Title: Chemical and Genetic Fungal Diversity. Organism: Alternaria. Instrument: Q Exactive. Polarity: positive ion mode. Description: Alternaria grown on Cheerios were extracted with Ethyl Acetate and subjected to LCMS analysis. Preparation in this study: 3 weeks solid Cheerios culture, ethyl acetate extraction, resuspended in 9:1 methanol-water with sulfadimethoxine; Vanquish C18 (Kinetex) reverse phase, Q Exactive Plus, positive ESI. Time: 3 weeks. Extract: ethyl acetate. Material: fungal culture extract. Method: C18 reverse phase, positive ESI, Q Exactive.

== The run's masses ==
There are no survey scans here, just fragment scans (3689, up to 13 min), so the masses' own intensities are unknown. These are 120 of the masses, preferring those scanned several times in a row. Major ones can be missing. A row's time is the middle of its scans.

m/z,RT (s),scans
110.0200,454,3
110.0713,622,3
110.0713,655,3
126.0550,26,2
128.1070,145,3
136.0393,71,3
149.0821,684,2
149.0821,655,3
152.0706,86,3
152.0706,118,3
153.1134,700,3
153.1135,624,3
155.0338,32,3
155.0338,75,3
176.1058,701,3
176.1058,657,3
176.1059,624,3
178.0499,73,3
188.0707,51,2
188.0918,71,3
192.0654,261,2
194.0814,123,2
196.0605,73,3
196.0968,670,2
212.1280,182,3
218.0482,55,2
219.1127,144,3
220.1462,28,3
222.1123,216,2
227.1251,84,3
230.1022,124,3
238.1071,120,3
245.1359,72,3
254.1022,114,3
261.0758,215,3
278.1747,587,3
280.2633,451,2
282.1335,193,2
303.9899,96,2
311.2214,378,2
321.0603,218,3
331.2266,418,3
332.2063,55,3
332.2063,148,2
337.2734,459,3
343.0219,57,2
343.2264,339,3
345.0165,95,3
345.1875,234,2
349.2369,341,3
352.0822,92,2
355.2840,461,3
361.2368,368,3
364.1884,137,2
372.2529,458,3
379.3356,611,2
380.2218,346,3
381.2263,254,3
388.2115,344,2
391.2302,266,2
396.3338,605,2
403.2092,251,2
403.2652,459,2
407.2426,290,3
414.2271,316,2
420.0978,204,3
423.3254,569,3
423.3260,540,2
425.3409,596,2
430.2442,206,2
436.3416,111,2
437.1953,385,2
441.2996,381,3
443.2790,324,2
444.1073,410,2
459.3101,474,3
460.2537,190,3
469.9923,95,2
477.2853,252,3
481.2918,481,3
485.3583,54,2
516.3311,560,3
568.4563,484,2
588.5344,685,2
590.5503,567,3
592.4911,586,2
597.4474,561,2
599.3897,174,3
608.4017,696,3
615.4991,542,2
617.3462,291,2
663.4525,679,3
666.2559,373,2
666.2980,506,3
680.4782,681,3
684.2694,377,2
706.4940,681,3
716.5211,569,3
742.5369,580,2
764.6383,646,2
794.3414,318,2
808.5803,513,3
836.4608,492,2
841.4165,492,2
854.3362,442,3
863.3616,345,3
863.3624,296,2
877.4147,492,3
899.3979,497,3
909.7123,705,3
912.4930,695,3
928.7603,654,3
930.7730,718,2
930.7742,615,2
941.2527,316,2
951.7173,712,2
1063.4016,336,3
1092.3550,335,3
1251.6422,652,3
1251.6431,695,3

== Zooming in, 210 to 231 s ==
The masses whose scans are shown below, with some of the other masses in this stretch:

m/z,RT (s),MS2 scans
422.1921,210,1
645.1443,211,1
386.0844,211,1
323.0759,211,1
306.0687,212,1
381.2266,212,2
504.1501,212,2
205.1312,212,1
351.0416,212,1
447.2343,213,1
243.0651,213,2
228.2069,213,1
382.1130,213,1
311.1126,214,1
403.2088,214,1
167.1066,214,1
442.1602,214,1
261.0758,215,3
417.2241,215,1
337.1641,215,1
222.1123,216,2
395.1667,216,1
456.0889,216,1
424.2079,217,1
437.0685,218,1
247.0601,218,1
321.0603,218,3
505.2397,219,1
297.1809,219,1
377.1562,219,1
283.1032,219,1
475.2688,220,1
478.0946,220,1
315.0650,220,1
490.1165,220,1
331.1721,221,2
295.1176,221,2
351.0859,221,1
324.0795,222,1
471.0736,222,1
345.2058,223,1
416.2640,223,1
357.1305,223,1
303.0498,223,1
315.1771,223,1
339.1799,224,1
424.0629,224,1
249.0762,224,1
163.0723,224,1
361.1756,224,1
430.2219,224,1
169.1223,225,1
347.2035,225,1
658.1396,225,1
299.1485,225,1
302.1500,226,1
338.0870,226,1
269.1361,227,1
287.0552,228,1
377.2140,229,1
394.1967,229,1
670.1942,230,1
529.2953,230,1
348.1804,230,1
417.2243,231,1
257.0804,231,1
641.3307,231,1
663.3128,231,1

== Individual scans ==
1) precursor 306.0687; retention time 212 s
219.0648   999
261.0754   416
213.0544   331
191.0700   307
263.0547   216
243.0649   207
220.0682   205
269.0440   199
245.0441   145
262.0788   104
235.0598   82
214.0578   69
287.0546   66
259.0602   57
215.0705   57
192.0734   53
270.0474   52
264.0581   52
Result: Likely formula C15H12O7 ([M+H]+, ion C15H13O7+). The selected precursor is its M+1 isotope peak.

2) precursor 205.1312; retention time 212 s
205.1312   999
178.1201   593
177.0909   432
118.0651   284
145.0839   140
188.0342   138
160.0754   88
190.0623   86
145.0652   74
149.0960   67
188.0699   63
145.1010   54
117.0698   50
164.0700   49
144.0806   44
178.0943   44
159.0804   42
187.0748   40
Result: Tentative composition C10H18N2NaO+. This scan alone may not settle the call.

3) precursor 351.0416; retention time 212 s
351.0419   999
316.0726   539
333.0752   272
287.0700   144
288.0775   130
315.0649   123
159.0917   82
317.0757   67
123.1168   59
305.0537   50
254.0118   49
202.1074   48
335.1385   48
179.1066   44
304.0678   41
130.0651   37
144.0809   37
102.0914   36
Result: Precursor loses HCl to 315.0649. Low-mass fragments fit 144.0809 C10H10N+, 130.0651 C9H8N+, 123.1168 C9H15+, 102.0914 C5H12NO+.

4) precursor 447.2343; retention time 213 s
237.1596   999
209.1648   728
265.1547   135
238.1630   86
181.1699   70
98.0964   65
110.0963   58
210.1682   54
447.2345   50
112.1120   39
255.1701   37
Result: Low-mass fragments fit 110.0963 C7H12N+, 98.0964 C6H12N+.

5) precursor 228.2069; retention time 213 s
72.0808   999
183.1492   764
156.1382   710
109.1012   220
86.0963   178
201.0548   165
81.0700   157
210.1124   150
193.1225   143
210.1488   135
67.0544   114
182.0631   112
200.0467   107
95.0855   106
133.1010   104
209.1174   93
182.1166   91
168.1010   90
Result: Ion formula C12H26N3O+; adduct and structure open. This scan alone may not settle the call.
Peaks:
  183.1492 C10H19N2O+ loss of C2H7N
  156.1382 C9H18NO+ loss of C3H8N2
  109.1012 C8H13+ loss of C4H13N3O
  95.0855 C7H11+ loss of C5H15N3O
  86.0963 C5H12N+ loss of C7H14N2O
  81.0700 C6H9+ loss of C6H17N3O
  72.0808 C4H10N+ loss of C8H16N2O
  67.0544 C5H7+ loss of C7H19N3O

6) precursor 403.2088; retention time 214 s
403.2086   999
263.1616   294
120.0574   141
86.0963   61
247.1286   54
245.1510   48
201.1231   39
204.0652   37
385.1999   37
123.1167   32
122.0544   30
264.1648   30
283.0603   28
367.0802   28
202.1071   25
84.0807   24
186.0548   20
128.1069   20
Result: Low-mass fragments fit 128.1069 C7H14NO+, 123.1167 C9H15+, 86.0963 C5H12N+, 84.0807 C5H10N+.

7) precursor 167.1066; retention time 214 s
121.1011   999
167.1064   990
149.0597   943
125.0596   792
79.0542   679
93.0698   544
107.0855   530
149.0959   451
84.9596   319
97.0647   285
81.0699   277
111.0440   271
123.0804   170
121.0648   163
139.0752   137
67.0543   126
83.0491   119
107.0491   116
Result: Likely formula C10H14O2 ([M+H]+, ion C10H15O2+).
Peaks:
  167.1064 precursor
  149.0959 C10H13O+ loss of H2O
  139.0752 C8H11O2+ loss of C2H4
  125.0596 C7H9O2+ loss of C3H6
  123.0804 C8H11O+ loss of C2H4O
  121.1011 C9H13+ loss of CH2O2
  121.0648 C8H9O+ loss of C2H6O
  111.0440 C6H7O2+ loss of C4H8
  107.0855 C8H11+ loss of C2H4O2
  107.0491 C7H7O+ loss of C3H8O
  97.0647 C6H9O+ loss of C4H6O
  93.0698 C7H9+ loss of C3H6O2
  83.0491 C5H7O+ loss of C5H8O
  81.0699 C6H9+ loss of C4H6O2
  79.0542 C6H7+ loss of C4H8O2
  67.0543 C5H7+ loss of C5H8O2

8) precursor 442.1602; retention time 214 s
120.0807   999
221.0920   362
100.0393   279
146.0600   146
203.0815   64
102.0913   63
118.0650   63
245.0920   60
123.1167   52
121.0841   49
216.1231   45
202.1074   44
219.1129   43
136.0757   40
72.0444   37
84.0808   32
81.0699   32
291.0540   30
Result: Tentative formulas, best first: C22H24N3O7+ 0.81. The first would be C22H23N3O7 as [M+H]+. Assuming C22H24N3O7+: peaks explained: 245.0920 C13H13N2O3+, 221.0920 C11H13N2O3+, 219.1129 C12H15N2O2+, 216.1231 C10H18NO4+, 203.0815 C11H11N2O2+, 202.1074 C9H16NO4+, 146.0600 C9H8NO+, 123.1167 C9H15+, 120.0807 C8H10N+, 118.0650 C8H8N+, 102.0913 C5H12NO+, 100.0393 C4H6NO2+.

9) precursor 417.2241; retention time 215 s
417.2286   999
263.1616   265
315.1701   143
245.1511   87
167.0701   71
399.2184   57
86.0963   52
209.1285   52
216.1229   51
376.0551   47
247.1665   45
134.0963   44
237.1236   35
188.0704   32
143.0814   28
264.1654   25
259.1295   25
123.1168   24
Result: Low-mass fragments fit 143.0814 C6H11N2O2+, 134.0963 C9H12N+, 123.1168 C9H15+, 86.0963 C5H12N+. Tentative formulas, best first: C20H29N6O4+ 0.19.

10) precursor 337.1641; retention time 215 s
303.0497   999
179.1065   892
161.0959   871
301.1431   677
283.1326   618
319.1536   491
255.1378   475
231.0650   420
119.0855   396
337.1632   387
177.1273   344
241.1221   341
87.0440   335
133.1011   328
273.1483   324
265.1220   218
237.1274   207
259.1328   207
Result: Likely formula C18H24O6 ([M+H]+, ion C18H25O6+).
Peaks:
  337.1632 precursor
  319.1536 C18H23O5+ loss of H2O
  301.1431 C18H21O4+ loss of 2 H2O
  283.1326 C18H19O3+ loss of 3 H2O
  273.1483 C17H21O3+ loss of CH2O2 + H2O
  265.1220 C18H17O2+
  259.1328 C16H19O3+ loss of C2H6O3
  255.1378 C17H19O2+
  241.1221 C16H17O2+
  237.1274 C17H17O+
  179.1065 C11H15O2+ loss of C7H10O4
  177.1273 C12H17O+ loss of C6H8O5
  161.0959 C11H13O+ loss of C7H12O5
  133.1011 C10H13+
  119.0855 C9H11+
  87.0440 C4H7O2+

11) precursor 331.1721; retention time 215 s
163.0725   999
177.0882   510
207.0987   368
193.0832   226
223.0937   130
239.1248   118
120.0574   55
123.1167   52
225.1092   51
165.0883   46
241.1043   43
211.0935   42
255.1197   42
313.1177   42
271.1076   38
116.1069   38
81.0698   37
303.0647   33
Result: Tentative composition C12H23N6O5+.
Ranked candidates:
  COCN(COC)c1nc(NC=O)nc(N(COC)COC)n1 as [M+H]+, p=0.08
  COCN(CO)c1nc(N(CO)COC)nc(N(CO)COC)n1 as [M+H-H2O]+, p=0.06
  COCN(CO)c1nc(N(CO)CO)nc(N(COC)COC)n1 as [M+H-H2O]+, p=0.03
  something else, p=0.83
Peaks:
  255.1197 C9H15N6O3+ loss of C3H8O2
  241.1043 C8H13N6O3+ loss of C4H10O2
  239.1248 C9H15N6O2+ loss of C3H8O3
  225.1092 C8H13N6O2+ loss of C4H10O3
  211.0935 C7H11N6O2+ loss of C5H12O3
  177.0882 C7H9N6+
  165.0883 C6H9N6+ loss of C6H14O5
  163.0725 C6H7N6+

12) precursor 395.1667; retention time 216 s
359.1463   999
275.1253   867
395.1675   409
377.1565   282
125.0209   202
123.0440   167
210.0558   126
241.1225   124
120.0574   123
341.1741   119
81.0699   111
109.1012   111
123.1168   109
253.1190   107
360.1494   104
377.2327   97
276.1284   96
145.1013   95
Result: Likely formula C18H28O8 ([M+Na]+, ion C18H28NaO8+).
Peaks:
  395.1675 precursor
  377.1565 C18H26NaO7+ loss of H2O
  275.1253 C14H20NaO4+ loss of C4H8O4
  241.1225 C16H17O2+
  145.1013 C11H13+
  125.0209 C4H6NaO3+
  123.1168 C9H15+
  123.0440 C7H7O2+
  120.0574 C8H8O+•
  109.1012 C8H13+
  81.0699 C6H9+

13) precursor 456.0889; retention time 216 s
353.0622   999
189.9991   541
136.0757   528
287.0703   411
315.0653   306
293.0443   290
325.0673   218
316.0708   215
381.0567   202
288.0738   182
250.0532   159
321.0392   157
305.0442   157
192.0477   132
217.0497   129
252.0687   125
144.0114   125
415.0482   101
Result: Likely formula C18H21N3O7S2 ([M+H]+, ion C18H22N3O7S2+). Likely class: Carboxylic acids and derivatives.
Peaks:
  381.0567 C16H17N2O5S2+ loss of C2H5NO2
  353.0622 C15H17N2O4S2+ loss of C3H5NO3
  325.0673 C14H17N2O3S2+ loss of C4H5NO4
  321.0392 C17H11N3S2+•
  316.0708 C16H16N2OS2+•
  315.0653 C12H15N2O6S+ loss of C6H7NOS
  305.0442 C10H13N2O7S+ loss of C8H9NS
  287.0703 C11H15N2O5S+ loss of C7H7NO2S
  252.0687 C12H14NO3S+
  250.0532 C12H12NO3S+
  192.0477 C10H10NOS+
  189.9991 C6H8NO2S2+
  144.0114 C5H6NO2S+
  136.0757 C8H10NO+

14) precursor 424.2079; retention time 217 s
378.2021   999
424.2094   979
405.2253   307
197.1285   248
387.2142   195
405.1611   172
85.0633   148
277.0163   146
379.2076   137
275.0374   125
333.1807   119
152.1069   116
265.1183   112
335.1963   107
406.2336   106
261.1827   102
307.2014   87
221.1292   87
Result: Precursor loses CH2O2 to 378.2021. Low-mass fragments fit 152.1069 C9H14NO+.

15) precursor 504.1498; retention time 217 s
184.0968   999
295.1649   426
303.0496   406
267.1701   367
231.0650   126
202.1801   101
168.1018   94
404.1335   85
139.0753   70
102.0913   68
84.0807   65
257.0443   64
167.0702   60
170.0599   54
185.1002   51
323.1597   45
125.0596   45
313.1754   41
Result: Low-mass fragments fit 102.0913 C5H12NO+, 84.0807 C5H10N+.

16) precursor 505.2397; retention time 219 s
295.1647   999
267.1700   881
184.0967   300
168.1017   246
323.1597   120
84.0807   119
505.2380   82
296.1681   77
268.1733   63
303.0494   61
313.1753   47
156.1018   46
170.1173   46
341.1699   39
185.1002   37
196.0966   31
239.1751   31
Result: Low-mass fragments fit 84.0807 C5H10N+. Tentative formulas, best first: C23H41N2O6S2+ 0.30.

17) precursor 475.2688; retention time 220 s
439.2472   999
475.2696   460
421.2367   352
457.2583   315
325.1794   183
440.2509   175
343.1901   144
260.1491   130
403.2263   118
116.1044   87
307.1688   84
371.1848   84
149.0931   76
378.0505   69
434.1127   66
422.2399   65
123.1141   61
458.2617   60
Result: Tentative composition C27H39O7+.
Peaks:
  475.2696 precursor
  457.2583 C27H37O6+ loss of H2O
  439.2472 C27H35O5+ loss of 2 H2O
  421.2367 C27H33O4+ loss of 3 H2O
  403.2263 C27H31O3+
  371.1848 C22H27O5+ loss of C5H12O2
  343.1901 C21H27O4+ loss of C6H12O3
  325.1794 C21H25O3+ loss of C6H14O4

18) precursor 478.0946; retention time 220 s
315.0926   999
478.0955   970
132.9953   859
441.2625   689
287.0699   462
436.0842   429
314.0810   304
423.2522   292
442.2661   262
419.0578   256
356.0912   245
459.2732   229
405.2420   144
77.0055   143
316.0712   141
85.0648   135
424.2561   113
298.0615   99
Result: Precursor loses C2H2O to 436.0842. Low-mass fragments fit 85.0648 C5H9O+.

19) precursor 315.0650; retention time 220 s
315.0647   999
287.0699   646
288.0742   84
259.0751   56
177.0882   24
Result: Tentative composition C20H11O4+.
Ranked candidates for C20H10O4 [M+H]+:
  6-(5,8-dioxonaphthalen-2-yl)naphthalene-1,4-dione, O=C1C=CC(=O)c2cc(-c3ccc4c(c3)C(=O)C=CC4=O)ccc21, p=0.25
  O=C1C=CC(=O)c2c1cccc2-c1cccc2c1C(=O)C=CC2=O (in silico), p=0.05
  O=C1C=CC(=O)c2cc(-c3cccc4c3C(=O)C=CC4=O)ccc21, p=0.03
  something else, p=0.67
Peaks:
  315.0647 precursor
  287.0699 C19H11O3+ loss of CO
  259.0751 C18H11O2+ loss of C2O2

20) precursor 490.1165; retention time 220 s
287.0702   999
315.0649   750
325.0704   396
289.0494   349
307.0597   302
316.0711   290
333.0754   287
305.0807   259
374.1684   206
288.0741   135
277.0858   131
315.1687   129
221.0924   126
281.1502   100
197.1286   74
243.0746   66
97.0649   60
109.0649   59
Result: Low-mass fragments fit 109.0649 C7H9O+, 97.0649 C6H9O+.

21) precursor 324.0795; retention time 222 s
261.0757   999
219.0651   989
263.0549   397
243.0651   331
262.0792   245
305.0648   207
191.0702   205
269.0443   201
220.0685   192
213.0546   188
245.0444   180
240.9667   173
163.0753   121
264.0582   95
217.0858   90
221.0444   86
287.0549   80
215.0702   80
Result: Reads as calcium adduct ion (CaC10H22NO6S+).

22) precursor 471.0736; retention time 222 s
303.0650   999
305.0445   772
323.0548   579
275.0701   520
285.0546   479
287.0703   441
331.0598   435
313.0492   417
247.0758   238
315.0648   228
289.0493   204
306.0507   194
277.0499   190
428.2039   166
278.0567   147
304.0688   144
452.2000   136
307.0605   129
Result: Tentative composition C23H19O9S+. This ion alone may not settle the call.
Peaks:
  331.0598 C20H11O5+ loss of C3H8O4S
  323.0548 C18H11O6+ loss of C5H8O3S
  315.0648 C20H11O4+ loss of C3H8O5S
  307.0605 C18H11O5+ loss of C5H8O4S
  303.0650 C19H11O4+ loss of C4H8O5S
  287.0703 C19H11O3+ loss of C4H8O6S
  278.0567 C17H10O4+•
  277.0499 C17H9O4+ loss of C6H10O5S
  275.0701 C18H11O3+ loss of C5H8O6S
  247.0758 C17H11O2+

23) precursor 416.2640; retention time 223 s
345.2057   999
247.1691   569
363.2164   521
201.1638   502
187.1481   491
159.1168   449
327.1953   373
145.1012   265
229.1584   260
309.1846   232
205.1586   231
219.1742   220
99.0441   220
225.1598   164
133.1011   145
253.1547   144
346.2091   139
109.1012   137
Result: Likely formula C21H34O7 ([M+NH4]+, ion C21H38NO7+).
Peaks:
  363.2164 C21H31O5+ loss of 2 H2O + NH3
  345.2057 C21H29O4+
  327.1953 C21H27O3+
  219.1742 C15H23O+ loss of C6H15NO6
  205.1586 C14H21O+
  201.1638 C15H21+
  187.1481 C14H19+
  159.1168 C12H15+
  145.1012 C11H13+
  133.1011 C10H13+
  109.1012 C8H13+
  99.0441 C5H7O2+

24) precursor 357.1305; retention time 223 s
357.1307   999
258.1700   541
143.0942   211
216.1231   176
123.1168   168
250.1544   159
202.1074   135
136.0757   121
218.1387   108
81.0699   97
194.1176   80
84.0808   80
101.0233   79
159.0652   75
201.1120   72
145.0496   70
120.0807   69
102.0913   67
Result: Low-mass fragments fit 159.0652 C7H11O4+, 145.0496 C6H9O4+, 136.0757 C8H10NO+, 123.1168 C9H15+, 120.0807 C8H10N+, 102.0913 C5H12NO+, 101.0233 C4H5O3+, 84.0808 C5H10N+, 81.0699 C6H9+.

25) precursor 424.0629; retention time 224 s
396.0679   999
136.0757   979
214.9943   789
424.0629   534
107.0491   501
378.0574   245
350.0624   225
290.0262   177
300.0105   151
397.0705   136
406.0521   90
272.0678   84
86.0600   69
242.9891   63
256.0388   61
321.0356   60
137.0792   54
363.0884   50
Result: Likely formula C17H17N3O6S2 ([M+H]+, ion C17H18N3O6S2+).
Peaks:
  424.0629 precursor
  406.0521 C17H16N3O5S2+ loss of H2O
  396.0679 C16H18N3O5S2+ loss of CO
  378.0574 C16H16N3O4S2+ loss of CH2O2
  350.0624 C15H16N3O3S2+ loss of C2H2O3
  321.0356 C14H13N2O3S2+ loss of C3H5NO3
  300.0105 C10H10N3O4S2+ loss of C7H8O2
  290.0262 C9H12N3O4S2+ loss of C8H6O2
  256.0388 C9H10N3O4S+ loss of C8H8O2S
  136.0757 C8H10NO+
  107.0491 C7H7O+
  86.0600 C4H8NO+

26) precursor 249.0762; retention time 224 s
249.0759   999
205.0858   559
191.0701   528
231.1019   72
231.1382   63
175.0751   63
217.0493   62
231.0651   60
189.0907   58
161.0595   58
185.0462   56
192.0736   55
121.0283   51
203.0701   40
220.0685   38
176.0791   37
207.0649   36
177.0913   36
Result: Likely formula C13H12O5 ([M+H]+, ion C13H13O5+).
Peaks:
  249.0759 precursor
  231.0651 C13H11O4+ loss of H2O
  217.0493 C12H9O4+ loss of CH4O
  207.0649 C11H11O4+ loss of C2H2O
  205.0858 C12H13O3+ loss of CO2
  203.0701 C12H11O3+ loss of CH2O2
  191.0701 C11H11O3+ loss of C2H2O2
  177.0913 C11H13O2+ loss of C2O3
  175.0751 C11H11O2+ loss of C2H2O3
  161.0595 C10H9O2+ loss of C3H4O3
  121.0283 C7H5O2+ loss of C6H8O3

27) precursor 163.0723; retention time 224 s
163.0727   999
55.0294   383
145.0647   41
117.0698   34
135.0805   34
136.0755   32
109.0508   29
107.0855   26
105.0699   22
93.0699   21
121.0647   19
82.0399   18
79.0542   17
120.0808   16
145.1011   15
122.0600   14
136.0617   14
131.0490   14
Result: Tentative formulas, best first: C6H7N6+ 0.53. The first would be C6H6N6 as [M+H]+. Assuming C6H7N6+: assigned ions: 109.0508 C4H5N4+, 82.0399 C3H4N3+, 55.0294 C2H3N2+.

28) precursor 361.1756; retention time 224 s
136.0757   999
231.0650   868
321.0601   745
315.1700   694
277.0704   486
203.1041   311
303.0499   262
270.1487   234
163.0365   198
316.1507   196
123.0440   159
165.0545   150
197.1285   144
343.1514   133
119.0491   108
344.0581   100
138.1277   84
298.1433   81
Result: Precursor loses CH2O2 to 315.1700. Low-mass fragments fit 138.1277 C9H16N+, 136.0757 C8H10NO+, 123.0440 C7H7O2+.

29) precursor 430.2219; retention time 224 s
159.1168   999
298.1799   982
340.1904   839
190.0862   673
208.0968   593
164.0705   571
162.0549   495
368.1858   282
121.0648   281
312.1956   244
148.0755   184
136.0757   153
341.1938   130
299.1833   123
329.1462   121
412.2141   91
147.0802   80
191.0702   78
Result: Likely formula C24H31NO6 ([M+H]+, ion C24H32NO6+).
Peaks:
  368.1858 C22H26NO4+ loss of C2H6O2
  340.1904 C21H26NO3+ loss of C3H6O3
  312.1956 C20H26NO2+ loss of C4H6O4
  298.1799 C19H24NO2+ loss of C5H8O4
  208.0968 C11H14NO3+
  191.0702 C11H11O3+
  190.0862 C11H12NO2+
  164.0705 C9H10NO2+
  162.0549 C9H8NO2+
  159.1168 C12H15+
  148.0755 C9H10NO+
  147.0802 C10H11O+
  136.0757 C8H10NO+
  121.0648 C8H9O+

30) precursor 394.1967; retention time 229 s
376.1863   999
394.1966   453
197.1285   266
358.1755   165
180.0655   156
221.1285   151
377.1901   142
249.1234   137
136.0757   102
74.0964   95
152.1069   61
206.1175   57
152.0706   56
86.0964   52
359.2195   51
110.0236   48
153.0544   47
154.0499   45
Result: Tentative composition C19H28N3O6+.
Peaks:
  394.1966 precursor
  376.1863 C19H26N3O5+ loss of H2O
  358.1755 C19H24N3O4+ loss of 2 H2O
  249.1234 C13H17N2O3+ loss of C6H11NO3
  221.1285 C12H17N2O2+ loss of C7H11NO4
  206.1175 C12H16NO2+ loss of C7H12N2O4
  197.1285 C10H17N2O2+ loss of C9H11NO4
  180.0655 C9H10NO3+
  154.0499 C7H8NO3+
  153.0544 C8H9O3+
  152.1069 C9H14NO+
  152.0706 C8H10NO2+
  136.0757 C8H10NO+
  110.0236 C5H4NO2+
  86.0964 C5H12N+
  74.0964 C4H12N+

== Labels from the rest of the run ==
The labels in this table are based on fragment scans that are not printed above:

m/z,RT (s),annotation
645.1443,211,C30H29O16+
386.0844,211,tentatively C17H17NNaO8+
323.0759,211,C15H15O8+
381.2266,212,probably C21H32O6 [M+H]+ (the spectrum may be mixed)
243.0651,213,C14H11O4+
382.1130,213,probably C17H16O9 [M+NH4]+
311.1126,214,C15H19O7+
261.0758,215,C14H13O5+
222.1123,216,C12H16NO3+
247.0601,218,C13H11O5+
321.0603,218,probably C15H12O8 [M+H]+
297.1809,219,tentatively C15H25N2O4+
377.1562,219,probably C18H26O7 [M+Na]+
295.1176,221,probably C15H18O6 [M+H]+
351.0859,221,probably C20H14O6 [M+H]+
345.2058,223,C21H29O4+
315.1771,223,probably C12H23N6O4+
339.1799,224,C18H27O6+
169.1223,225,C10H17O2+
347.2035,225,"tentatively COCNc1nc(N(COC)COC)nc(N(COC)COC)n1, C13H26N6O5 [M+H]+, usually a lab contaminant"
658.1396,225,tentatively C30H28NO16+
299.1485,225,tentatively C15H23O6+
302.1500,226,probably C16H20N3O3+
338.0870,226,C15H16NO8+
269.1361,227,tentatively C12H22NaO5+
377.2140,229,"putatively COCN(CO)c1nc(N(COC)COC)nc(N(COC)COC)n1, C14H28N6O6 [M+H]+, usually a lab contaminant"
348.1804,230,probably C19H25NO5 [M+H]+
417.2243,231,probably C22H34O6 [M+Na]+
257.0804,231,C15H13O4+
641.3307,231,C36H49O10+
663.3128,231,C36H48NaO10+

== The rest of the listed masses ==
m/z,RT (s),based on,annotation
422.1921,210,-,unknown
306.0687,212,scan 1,perhaps an isotope peak of C15H13O7+
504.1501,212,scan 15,unknown
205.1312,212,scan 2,tentatively C10H18N2NaO+
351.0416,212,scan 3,unknown
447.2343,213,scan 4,unknown
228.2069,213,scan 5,probably C12H26N3O+
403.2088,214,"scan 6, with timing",probably [M+Na]+ of the molecule that gives 381.2266 (C21H32O6)
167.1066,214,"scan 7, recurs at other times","probably C10H14O2 [M+H]+ (perhaps background, or a peak's tail)"
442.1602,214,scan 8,unknown
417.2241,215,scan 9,unknown
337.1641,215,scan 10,probably C18H24O6 [M+H]+
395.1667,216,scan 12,probably C18H28O8 [M+Na]+
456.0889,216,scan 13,probably C18H21N3O7S2 [M+H]+
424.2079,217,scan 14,unknown
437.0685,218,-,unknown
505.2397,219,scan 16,unknown
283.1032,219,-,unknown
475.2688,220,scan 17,tentatively C27H39O7+
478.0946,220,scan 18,unknown
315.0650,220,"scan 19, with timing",probably [M+H-2H2O]+ of the molecule that gives 351.0859 (C20H14O6)
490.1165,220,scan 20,unknown
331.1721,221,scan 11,tentatively C12H23N6O5+
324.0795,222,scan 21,probably a calcium adduct ion
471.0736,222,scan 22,tentatively C23H19O9S+
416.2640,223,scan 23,probably C21H34O7 [M+NH4]+
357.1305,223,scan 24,unknown
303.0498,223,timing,probably [M+H-H2O]+ of the molecule that gives 321.0603 (C15H12O8)
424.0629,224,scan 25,probably C17H17N3O6S2 [M+H]+
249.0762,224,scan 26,probably C13H12O5 [M+H]+
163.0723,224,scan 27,unknown
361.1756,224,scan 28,unknown
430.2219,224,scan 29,probably C24H31NO6 [M+H]+
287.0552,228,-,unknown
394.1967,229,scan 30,tentatively C19H28N3O6+
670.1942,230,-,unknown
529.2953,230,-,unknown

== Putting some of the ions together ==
- At 212 s, 2 masses probably come from one molecule, C21H32O6: 381.2266 [M+H]+ and 403.2088 [M+Na]+.
- At 218 s, 2 masses probably come from one molecule, C15H12O8: 321.0603 [M+H]+ and 303.0498 [M+H-H2O]+.
- At 221 s, 2 masses probably come from one molecule, C20H14O6: 351.0859 [M+H]+ and 315.0650 [M+H-2H2O]+.